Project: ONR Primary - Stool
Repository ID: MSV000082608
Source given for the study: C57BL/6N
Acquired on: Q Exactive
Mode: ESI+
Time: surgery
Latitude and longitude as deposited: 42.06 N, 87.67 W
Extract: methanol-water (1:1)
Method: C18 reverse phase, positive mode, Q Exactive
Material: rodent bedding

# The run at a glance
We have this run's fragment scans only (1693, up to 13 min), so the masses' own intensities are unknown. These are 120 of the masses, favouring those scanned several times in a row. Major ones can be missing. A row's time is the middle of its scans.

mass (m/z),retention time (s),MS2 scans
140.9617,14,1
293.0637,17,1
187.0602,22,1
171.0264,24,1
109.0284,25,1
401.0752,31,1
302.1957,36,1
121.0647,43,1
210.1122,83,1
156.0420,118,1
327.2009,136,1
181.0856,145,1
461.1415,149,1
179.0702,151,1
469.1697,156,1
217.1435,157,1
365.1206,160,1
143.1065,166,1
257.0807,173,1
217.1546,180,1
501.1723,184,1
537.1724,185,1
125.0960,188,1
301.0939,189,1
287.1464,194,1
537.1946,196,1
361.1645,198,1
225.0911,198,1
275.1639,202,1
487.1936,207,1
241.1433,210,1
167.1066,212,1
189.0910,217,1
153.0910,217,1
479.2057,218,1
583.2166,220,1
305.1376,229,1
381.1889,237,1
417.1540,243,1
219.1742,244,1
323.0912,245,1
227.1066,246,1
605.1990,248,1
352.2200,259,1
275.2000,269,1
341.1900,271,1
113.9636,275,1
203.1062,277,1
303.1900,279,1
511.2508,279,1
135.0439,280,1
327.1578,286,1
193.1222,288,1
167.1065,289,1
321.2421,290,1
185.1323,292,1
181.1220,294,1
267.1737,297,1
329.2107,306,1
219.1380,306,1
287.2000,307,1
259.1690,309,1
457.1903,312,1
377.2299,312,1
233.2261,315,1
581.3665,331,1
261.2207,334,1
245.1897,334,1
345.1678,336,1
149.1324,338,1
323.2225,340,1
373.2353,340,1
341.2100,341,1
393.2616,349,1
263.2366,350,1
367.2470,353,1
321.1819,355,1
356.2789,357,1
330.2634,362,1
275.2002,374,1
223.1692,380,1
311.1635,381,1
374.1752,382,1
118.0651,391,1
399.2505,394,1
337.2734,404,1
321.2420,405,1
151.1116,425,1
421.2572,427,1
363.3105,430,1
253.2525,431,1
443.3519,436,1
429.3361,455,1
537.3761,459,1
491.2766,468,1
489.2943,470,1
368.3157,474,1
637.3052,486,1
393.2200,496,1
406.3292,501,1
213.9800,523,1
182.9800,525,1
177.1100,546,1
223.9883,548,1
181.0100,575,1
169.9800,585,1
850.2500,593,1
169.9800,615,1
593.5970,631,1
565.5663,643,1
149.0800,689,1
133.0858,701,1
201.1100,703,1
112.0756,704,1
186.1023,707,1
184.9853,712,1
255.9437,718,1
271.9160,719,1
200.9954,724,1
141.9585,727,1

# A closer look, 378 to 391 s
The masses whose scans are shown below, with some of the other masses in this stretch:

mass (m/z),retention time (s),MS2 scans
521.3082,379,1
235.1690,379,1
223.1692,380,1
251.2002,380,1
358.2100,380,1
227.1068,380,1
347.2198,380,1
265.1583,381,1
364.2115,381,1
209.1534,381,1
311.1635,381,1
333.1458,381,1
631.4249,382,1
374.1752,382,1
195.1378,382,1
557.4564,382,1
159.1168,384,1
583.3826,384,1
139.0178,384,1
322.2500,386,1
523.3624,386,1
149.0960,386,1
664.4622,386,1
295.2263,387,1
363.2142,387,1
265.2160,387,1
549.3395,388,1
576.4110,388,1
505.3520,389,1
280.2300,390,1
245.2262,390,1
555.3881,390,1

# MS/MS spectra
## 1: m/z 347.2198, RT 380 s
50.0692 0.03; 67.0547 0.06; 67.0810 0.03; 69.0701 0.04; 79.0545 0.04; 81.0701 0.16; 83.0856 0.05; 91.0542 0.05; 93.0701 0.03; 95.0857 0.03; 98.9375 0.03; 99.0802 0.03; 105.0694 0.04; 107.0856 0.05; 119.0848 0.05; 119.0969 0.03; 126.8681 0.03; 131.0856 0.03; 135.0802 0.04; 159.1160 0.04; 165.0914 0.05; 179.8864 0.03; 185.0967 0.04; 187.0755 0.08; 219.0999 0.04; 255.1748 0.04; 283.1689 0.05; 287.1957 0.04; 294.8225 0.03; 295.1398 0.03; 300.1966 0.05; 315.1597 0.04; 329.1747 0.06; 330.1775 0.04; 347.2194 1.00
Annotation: C19H32NaO4+; most likely C19H32O4 as [M+Na]+. No structure assigned. This ion alone may not settle the call. Confidence 0.82.
Peak formulas, by exact mass:
  m/z 347.2194 C19H32NaO4+ (precursor)
  m/z 255.1748 C18H23O+
  m/z 219.0999 C11H16NaO3+ (loss of C8H16O)
  m/z 185.0967 C13H13O+
  m/z 165.0914 C10H13O2+ (loss of C9H19NaO2)
  m/z 159.1160 C12H15+
  m/z 135.0802 C9H11O+
  m/z 131.0856 C10H11+
  m/z 119.0848 C9H11+
  m/z 107.0856 C8H11+
  m/z 105.0694 C8H9+
  m/z 99.0802 C6H11O+
  m/z 95.0857 C7H11+
  m/z 93.0701 C7H9+
  m/z 91.0542 C7H7+
  m/z 83.0856 C6H11+
  m/z 81.0701 C6H9+
  m/z 79.0545 C6H7+
  m/z 69.0701 C5H9+
  m/z 67.0547 C5H7+

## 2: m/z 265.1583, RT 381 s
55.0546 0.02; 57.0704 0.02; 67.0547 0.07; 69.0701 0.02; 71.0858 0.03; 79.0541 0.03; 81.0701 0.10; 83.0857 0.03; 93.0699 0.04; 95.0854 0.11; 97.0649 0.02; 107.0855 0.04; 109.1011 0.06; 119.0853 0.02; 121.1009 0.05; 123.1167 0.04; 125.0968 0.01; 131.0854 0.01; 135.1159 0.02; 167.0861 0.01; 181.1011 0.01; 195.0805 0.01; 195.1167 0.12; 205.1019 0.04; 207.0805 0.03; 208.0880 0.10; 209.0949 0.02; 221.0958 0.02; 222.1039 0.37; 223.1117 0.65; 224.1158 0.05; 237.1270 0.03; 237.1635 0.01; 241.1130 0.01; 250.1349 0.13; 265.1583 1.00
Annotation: The ion is C19H21O+. Confidence 1.00.
Peak formulas, by exact mass:
  m/z 265.1583 C19H21O+ (precursor)
  m/z 250.1349 C18H18O+•
  m/z 237.1270 C17H17O+ (loss of C2H4)
  m/z 223.1117 C16H15O+ (loss of C3H6)
  m/z 222.1039 C16H14O+•
  m/z 208.0880 C15H12O+•
  m/z 207.0805 C15H11O+ (loss of C4H10)
  m/z 205.1019 C16H13+ (loss of C3H8O)
  m/z 195.1167 C15H15+ (loss of C4H6O)
  m/z 123.1167 C9H15+ (loss of C10H6O)
  m/z 121.1009 C9H13+ (loss of C10H8O)
  m/z 109.1011 C8H13+ (loss of C11H8O)
  m/z 107.0855 C8H11+ (loss of C11H10O)
  m/z 95.0854 C7H11+ (loss of C12H10O)
  m/z 93.0699 C7H9+ (loss of C12H12O)
  m/z 83.0857 C6H11+ (loss of C13H10O)
  m/z 81.0701 C6H9+ (loss of C13H12O)
  m/z 79.0541 C6H7+ (loss of C13H14O)
  m/z 71.0858 C5H11+ (loss of C14H10O)
  m/z 67.0547 C5H7+ (loss of C14H14O)

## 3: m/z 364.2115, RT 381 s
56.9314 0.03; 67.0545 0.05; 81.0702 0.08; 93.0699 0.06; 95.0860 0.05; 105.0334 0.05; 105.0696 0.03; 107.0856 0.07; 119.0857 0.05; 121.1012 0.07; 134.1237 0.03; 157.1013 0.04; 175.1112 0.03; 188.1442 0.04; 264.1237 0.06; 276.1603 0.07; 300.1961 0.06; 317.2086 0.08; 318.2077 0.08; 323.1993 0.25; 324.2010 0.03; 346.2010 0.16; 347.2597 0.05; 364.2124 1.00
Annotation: The ion is C20H30NO5+. Confidence 0.94.
Peak formulas, by exact mass:
  m/z 364.2124 C20H30NO5+ (precursor)
  m/z 346.2010 C20H28NO4+ (loss of H2O)
  m/z 300.1961 C19H26NO2+ (loss of CH2O2 + H2O)
  m/z 276.1603 C16H22NO3+ (loss of C4H8O2)
  m/z 264.1237 C14H18NO4+ (loss of C6H12O)
  m/z 188.1442 C13H18N+ (loss of C7H12O5)
  m/z 175.1112 C12H15O+ (loss of C8H15NO4)
  m/z 157.1013 C12H13+
  m/z 121.1012 C9H13+
  m/z 119.0857 C9H11+
  m/z 107.0856 C8H11+
  m/z 105.0696 C8H9+
  m/z 105.0334 C7H5O+
  m/z 95.0860 C7H11+
  m/z 93.0699 C7H9+
  m/z 81.0702 C6H9+
  m/z 67.0545 C5H7+

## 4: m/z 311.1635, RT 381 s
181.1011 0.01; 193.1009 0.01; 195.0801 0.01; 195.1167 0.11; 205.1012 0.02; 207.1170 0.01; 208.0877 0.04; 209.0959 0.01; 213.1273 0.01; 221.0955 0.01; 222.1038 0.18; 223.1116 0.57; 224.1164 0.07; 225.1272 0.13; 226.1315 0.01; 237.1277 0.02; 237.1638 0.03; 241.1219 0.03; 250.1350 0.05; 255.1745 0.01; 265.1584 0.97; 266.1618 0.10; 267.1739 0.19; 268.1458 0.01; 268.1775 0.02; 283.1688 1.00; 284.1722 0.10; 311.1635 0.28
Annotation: The ion is C20H23O3+. Confidence 0.97.
Peak formulas, by exact mass:
  m/z 311.1635 C20H23O3+ (precursor)
  m/z 283.1688 C19H23O2+ (loss of CO)
  m/z 267.1739 C19H23O+ (loss of CO2)
  m/z 265.1584 C19H21O+ (loss of CH2O2)
  m/z 225.1272 C16H17O+ (loss of C4H6O2)
  m/z 223.1116 C16H15O+ (loss of C4H8O2)
  m/z 222.1038 C16H14O+•
  m/z 195.1167 C15H15+ (loss of C5H8O3)

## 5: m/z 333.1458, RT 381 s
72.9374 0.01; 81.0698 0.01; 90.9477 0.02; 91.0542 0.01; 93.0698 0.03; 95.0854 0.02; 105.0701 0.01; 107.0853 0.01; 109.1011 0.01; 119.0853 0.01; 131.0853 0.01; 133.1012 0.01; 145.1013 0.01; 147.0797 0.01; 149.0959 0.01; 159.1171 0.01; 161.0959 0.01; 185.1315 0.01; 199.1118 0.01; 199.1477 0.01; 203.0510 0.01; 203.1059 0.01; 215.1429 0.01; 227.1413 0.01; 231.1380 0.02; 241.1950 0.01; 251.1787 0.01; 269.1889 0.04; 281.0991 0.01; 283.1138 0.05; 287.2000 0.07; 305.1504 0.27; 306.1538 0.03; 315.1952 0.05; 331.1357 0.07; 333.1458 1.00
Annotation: The ion is C20H22NaO3+. This ion alone may not settle the call.

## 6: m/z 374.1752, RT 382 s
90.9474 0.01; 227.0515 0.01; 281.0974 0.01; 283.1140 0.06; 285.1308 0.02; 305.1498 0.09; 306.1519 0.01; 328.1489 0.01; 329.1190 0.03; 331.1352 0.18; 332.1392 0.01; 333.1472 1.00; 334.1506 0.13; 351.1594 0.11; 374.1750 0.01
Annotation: Reads as metal adduct ion. Confidence 0.58.

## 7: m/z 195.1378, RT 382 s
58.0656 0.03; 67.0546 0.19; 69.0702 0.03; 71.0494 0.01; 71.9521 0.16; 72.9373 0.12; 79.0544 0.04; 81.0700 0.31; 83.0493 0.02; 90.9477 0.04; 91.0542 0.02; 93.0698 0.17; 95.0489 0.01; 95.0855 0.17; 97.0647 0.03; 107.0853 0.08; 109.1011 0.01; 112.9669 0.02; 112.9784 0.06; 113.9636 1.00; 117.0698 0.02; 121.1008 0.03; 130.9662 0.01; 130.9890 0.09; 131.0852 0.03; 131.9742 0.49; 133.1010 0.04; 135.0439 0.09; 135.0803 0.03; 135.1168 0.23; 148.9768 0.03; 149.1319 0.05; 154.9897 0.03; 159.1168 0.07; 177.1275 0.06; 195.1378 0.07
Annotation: C12H19O2+; most likely C12H18O2 as [M+H]+. No structure assigned. Some main peaks are unassigned, so the spectrum may be mixed.

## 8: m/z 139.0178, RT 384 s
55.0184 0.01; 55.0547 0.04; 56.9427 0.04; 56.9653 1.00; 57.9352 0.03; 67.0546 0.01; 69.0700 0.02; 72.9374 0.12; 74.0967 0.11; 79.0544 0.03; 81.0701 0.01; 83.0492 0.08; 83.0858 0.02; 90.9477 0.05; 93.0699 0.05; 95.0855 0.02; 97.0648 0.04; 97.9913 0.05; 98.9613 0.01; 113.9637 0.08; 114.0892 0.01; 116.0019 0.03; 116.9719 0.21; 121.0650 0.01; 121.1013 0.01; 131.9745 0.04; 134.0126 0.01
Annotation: Reads as inorganic or metal-containing ion. Confidence 0.80.

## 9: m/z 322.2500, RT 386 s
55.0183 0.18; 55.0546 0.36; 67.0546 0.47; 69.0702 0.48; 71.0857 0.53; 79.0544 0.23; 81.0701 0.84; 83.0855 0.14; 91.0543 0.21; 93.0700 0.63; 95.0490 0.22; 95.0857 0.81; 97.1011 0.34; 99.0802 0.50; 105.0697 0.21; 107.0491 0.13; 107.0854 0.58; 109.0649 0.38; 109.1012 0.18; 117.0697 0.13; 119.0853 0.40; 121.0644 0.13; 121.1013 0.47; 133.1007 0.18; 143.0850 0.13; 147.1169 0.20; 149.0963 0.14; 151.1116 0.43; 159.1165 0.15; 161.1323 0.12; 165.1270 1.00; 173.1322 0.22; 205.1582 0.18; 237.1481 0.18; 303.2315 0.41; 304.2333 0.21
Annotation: Candidate ion formulas, none certain: C16H37NO3P+, score 0.65. Under C16H37NO3P+: assigned product ions: 173.1322 C13H17+, 161.1323 C12H17+, 159.1165 C12H15+, 147.1169 C11H15+, 133.1007 C10H13+, 121.1013 C9H13+, 119.0853 C9H11+, 117.0697 C9H9+, 109.1012 C8H13+, 107.0854 C8H11+, 105.0697 C8H9+, 97.1011 C7H13+, 95.0857 C7H11+, 93.0700 C7H9+, 91.0543 C7H7+, 83.0855 C6H11+, 81.0701 C6H9+, 79.0544 C6H7+, 71.0857 C5H11+, 69.0702 C5H9+, 67.0546 C5H7+, 55.0546 C4H7+.

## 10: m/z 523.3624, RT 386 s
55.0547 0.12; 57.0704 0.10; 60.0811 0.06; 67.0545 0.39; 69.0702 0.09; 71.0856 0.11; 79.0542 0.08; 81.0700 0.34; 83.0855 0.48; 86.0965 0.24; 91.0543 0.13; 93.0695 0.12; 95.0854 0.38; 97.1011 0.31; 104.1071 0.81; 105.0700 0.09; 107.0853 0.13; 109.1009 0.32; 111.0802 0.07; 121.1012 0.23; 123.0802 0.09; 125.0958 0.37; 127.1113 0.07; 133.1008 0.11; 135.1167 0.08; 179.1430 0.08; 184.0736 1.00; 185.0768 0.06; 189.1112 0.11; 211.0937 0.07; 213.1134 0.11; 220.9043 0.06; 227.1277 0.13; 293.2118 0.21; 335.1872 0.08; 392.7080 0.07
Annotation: Small ions: 135.1167 C10H15+, 133.1008 C10H13+, 127.1113 C8H15O+, 125.0958 C8H13O+, 123.0802 C8H11O+, 121.1012 C9H13+, 111.0802 C7H11O+, 109.1009 C8H13+, 107.0853 C8H11+, 105.0700 C8H9+, 104.1071 C5H14NO+, 97.1011 C7H13+, 95.0854 C7H11+, 93.0695 C7H9+, 91.0543 C7H7+, 86.0965 C5H12N+, 83.0855 C6H11+, 81.0700 C6H9+, 79.0542 C6H7+, 71.0856 C5H11+, 69.0702 C5H9+, 67.0545 C5H7+, 60.0811 C3H10N+, 57.0704 C4H9+, 55.0547 C4H7+. Often a marker: 104.1071 (choline); isomers are possible.

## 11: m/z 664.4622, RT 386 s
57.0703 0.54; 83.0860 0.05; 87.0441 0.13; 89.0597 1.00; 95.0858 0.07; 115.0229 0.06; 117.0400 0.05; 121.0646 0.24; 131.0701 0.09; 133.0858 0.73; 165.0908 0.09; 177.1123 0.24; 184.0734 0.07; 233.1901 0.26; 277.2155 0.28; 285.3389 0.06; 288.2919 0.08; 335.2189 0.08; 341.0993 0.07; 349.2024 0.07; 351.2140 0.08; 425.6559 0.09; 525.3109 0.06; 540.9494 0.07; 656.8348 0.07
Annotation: C34H66NO11+; most likely C34H62O11 as [M+NH4]+. No structure assigned. Confidence 0.95.
Structure candidates for C34H62O11 [M+NH4]+, most likely first:
  0.48 Oxtoxynol-10, CC(C)(C)CC(C)(C)c1ccc(OCCOCCOCCOCCOCCOCCOCCOCCOCCOCCO)cc1
  0.10 CCCCCCCCc1ccc(OCCOCCOCCOCCOCCOCCOCCOCCOCCOCCO)cc1
  0.42 not listed
Peak formulas, by exact mass:
  m/z 277.2155 C18H29O2+
  m/z 233.1901 C16H25O+
  m/z 177.1123 C8H17O4+
  m/z 165.0908 C10H13O2+
  m/z 133.0858 C6H13O3+
  m/z 131.0701 C6H11O3+
  m/z 121.0646 C8H9O+
  m/z 95.0858 C7H11+
  m/z 89.0597 C4H9O2+
  m/z 87.0441 C4H7O2+
  m/z 83.0860 C6H11+
  m/z 57.0703 C4H9+

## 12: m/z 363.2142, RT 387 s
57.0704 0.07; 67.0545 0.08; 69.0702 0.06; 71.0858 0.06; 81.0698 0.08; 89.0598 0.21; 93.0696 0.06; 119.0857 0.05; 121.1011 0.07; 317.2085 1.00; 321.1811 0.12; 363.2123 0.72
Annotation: Best ion formula, uncertain: C19H32NaO5+. This ion alone may not settle the call. Confidence 0.51.
Peak formulas, by exact mass:
  m/z 363.2123 C19H32NaO5+ (precursor)
  m/z 317.2085 C18H30NaO3+ (loss of CH2O2)
  m/z 121.1011 C9H13+
  m/z 119.0857 C9H11+
  m/z 93.0696 C7H9+
  m/z 81.0698 C6H9+
  m/z 71.0858 C5H11+
  m/z 69.0702 C5H9+
  m/z 67.0545 C5H7+
  m/z 57.0704 C4H9+

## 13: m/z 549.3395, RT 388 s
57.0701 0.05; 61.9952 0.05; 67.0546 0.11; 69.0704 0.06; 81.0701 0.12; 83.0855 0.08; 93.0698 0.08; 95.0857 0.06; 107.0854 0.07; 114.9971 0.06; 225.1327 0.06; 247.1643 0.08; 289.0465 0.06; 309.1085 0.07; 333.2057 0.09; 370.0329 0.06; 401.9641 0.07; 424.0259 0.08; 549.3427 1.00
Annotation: Best ion formula, uncertain: C26H54KO9+. This ion alone may not settle the call. Confidence 0.56.
Peak formulas, by exact mass:
  m/z 549.3427 C26H54KO9+ (precursor)
  m/z 225.1327 C9H21O6+
  m/z 107.0854 C8H11+
  m/z 95.0857 C7H11+
  m/z 93.0698 C7H9+
  m/z 83.0855 C6H11+
  m/z 81.0701 C6H9+
  m/z 69.0704 C5H9+
  m/z 67.0546 C5H7+
  m/z 57.0701 C4H9+

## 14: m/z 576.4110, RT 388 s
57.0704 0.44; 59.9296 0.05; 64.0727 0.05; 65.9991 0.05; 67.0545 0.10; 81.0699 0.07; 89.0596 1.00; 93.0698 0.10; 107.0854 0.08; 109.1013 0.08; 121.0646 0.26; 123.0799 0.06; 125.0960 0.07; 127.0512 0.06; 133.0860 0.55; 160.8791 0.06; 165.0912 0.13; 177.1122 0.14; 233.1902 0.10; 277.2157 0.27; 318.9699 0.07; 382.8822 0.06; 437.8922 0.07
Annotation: Tentatively Anapoe-X-114, CC(C)(C)CC(C)(C)c1ccc(OCCOCCOCCOCCOCCOCCOCCOCCO)cc1 or a related isomer (C30H54O9, [M+NH4]+). Confidence 0.51.
Structure candidates for C30H54O9 [M+NH4]+, most likely first:
  0.41 Anapoe-X-114, CC(C)(C)CC(C)(C)c1ccc(OCCOCCOCCOCCOCCOCCOCCOCCO)cc1
  0.09 CCCCCCCCc1ccc(OCCOCCOCCOCCOCCOCCOCCOCCO)cc1
  0.50 not listed
Peak formulas, by exact mass:
  m/z 277.2157 C18H29O2+
  m/z 233.1902 C16H25O+
  m/z 177.1122 C8H17O4+
  m/z 165.0912 C10H13O2+
  m/z 133.0860 C6H13O3+
  m/z 125.0960 C8H13O+
  m/z 123.0799 C8H11O+
  m/z 121.0646 C8H9O+
  m/z 109.1013 C8H13+
  m/z 107.0854 C8H11+
  m/z 93.0698 C7H9+
  m/z 89.0596 C4H9O2+
  m/z 81.0699 C6H9+
  m/z 67.0545 C5H7+
  m/z 57.0704 C4H9+

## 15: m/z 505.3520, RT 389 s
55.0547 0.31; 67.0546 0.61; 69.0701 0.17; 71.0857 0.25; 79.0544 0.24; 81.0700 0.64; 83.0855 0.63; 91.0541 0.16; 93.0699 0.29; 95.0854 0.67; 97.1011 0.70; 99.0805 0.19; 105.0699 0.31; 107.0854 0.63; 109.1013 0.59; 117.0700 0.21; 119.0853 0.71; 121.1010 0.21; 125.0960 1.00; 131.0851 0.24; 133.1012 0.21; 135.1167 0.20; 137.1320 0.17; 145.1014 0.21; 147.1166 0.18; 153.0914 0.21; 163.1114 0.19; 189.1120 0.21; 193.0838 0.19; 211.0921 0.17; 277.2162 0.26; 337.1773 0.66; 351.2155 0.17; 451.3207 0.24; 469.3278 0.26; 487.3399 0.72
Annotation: The ion is C30H49O6+. Confidence 0.99.
Peak formulas, by exact mass:
  m/z 487.3399 C30H47O5+ (loss of H2O)
  m/z 451.3207 C30H43O3+ (loss of 3 H2O)
  m/z 351.2155 C20H31O5+ (loss of C10H18O)
  m/z 277.2162 C18H29O2+
  m/z 189.1120 C9H17O4+
  m/z 163.1114 C11H15O+
  m/z 153.0914 C9H13O2+
  m/z 147.1166 C11H15+
  m/z 145.1014 C11H13+
  m/z 137.1320 C10H17+
  m/z 135.1167 C10H15+
  m/z 133.1012 C10H13+
  m/z 131.0851 C10H11+
  m/z 125.0960 C8H13O+
  m/z 121.1010 C9H13+
  m/z 119.0853 C9H11+
  m/z 117.0700 C9H9+
  m/z 109.1013 C8H13+
  m/z 107.0854 C8H11+
  m/z 105.0699 C8H9+
  m/z 99.0805 C6H11O+
  m/z 97.1011 C7H13+
  m/z 95.0854 C7H11+
  m/z 93.0699 C7H9+
  m/z 91.0541 C7H7+
  m/z 83.0855 C6H11+
  m/z 81.0700 C6H9+
  m/z 79.0544 C6H7+
  m/z 71.0857 C5H11+
  m/z 69.0701 C5H9+
  m/z 67.0546 C5H7+
  m/z 55.0547 C4H7+

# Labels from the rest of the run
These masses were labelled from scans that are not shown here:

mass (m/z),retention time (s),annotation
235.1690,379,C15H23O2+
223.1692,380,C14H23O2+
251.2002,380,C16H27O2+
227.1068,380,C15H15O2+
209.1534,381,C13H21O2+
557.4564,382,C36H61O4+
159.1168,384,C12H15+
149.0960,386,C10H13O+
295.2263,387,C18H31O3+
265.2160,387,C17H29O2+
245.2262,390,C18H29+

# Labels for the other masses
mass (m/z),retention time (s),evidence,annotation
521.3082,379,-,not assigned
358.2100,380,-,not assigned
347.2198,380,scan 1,probably C19H32O4 [M+Na]+
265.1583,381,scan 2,C19H21O+
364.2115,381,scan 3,C20H30NO5+
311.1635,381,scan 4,C20H23O3+
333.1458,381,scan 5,probably C20H22NaO3+
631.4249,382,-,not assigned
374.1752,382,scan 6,probably a metal adduct ion
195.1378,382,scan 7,probably C12H18O2 [M+H]+ (the spectrum may be mixed)
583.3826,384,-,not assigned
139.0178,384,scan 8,probably an inorganic or metal-containing ion
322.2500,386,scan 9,not assigned
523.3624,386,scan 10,not assigned
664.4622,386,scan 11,probably C34H62O11 [M+NH4]+
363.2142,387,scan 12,tentatively C19H32NaO5+
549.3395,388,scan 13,tentatively C26H54KO9+
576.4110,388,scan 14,"tentatively Anapoe-X-114 or an isomer, C30H54O9 [M+NH4]+, usually a lab contaminant"
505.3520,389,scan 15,C30H49O6+
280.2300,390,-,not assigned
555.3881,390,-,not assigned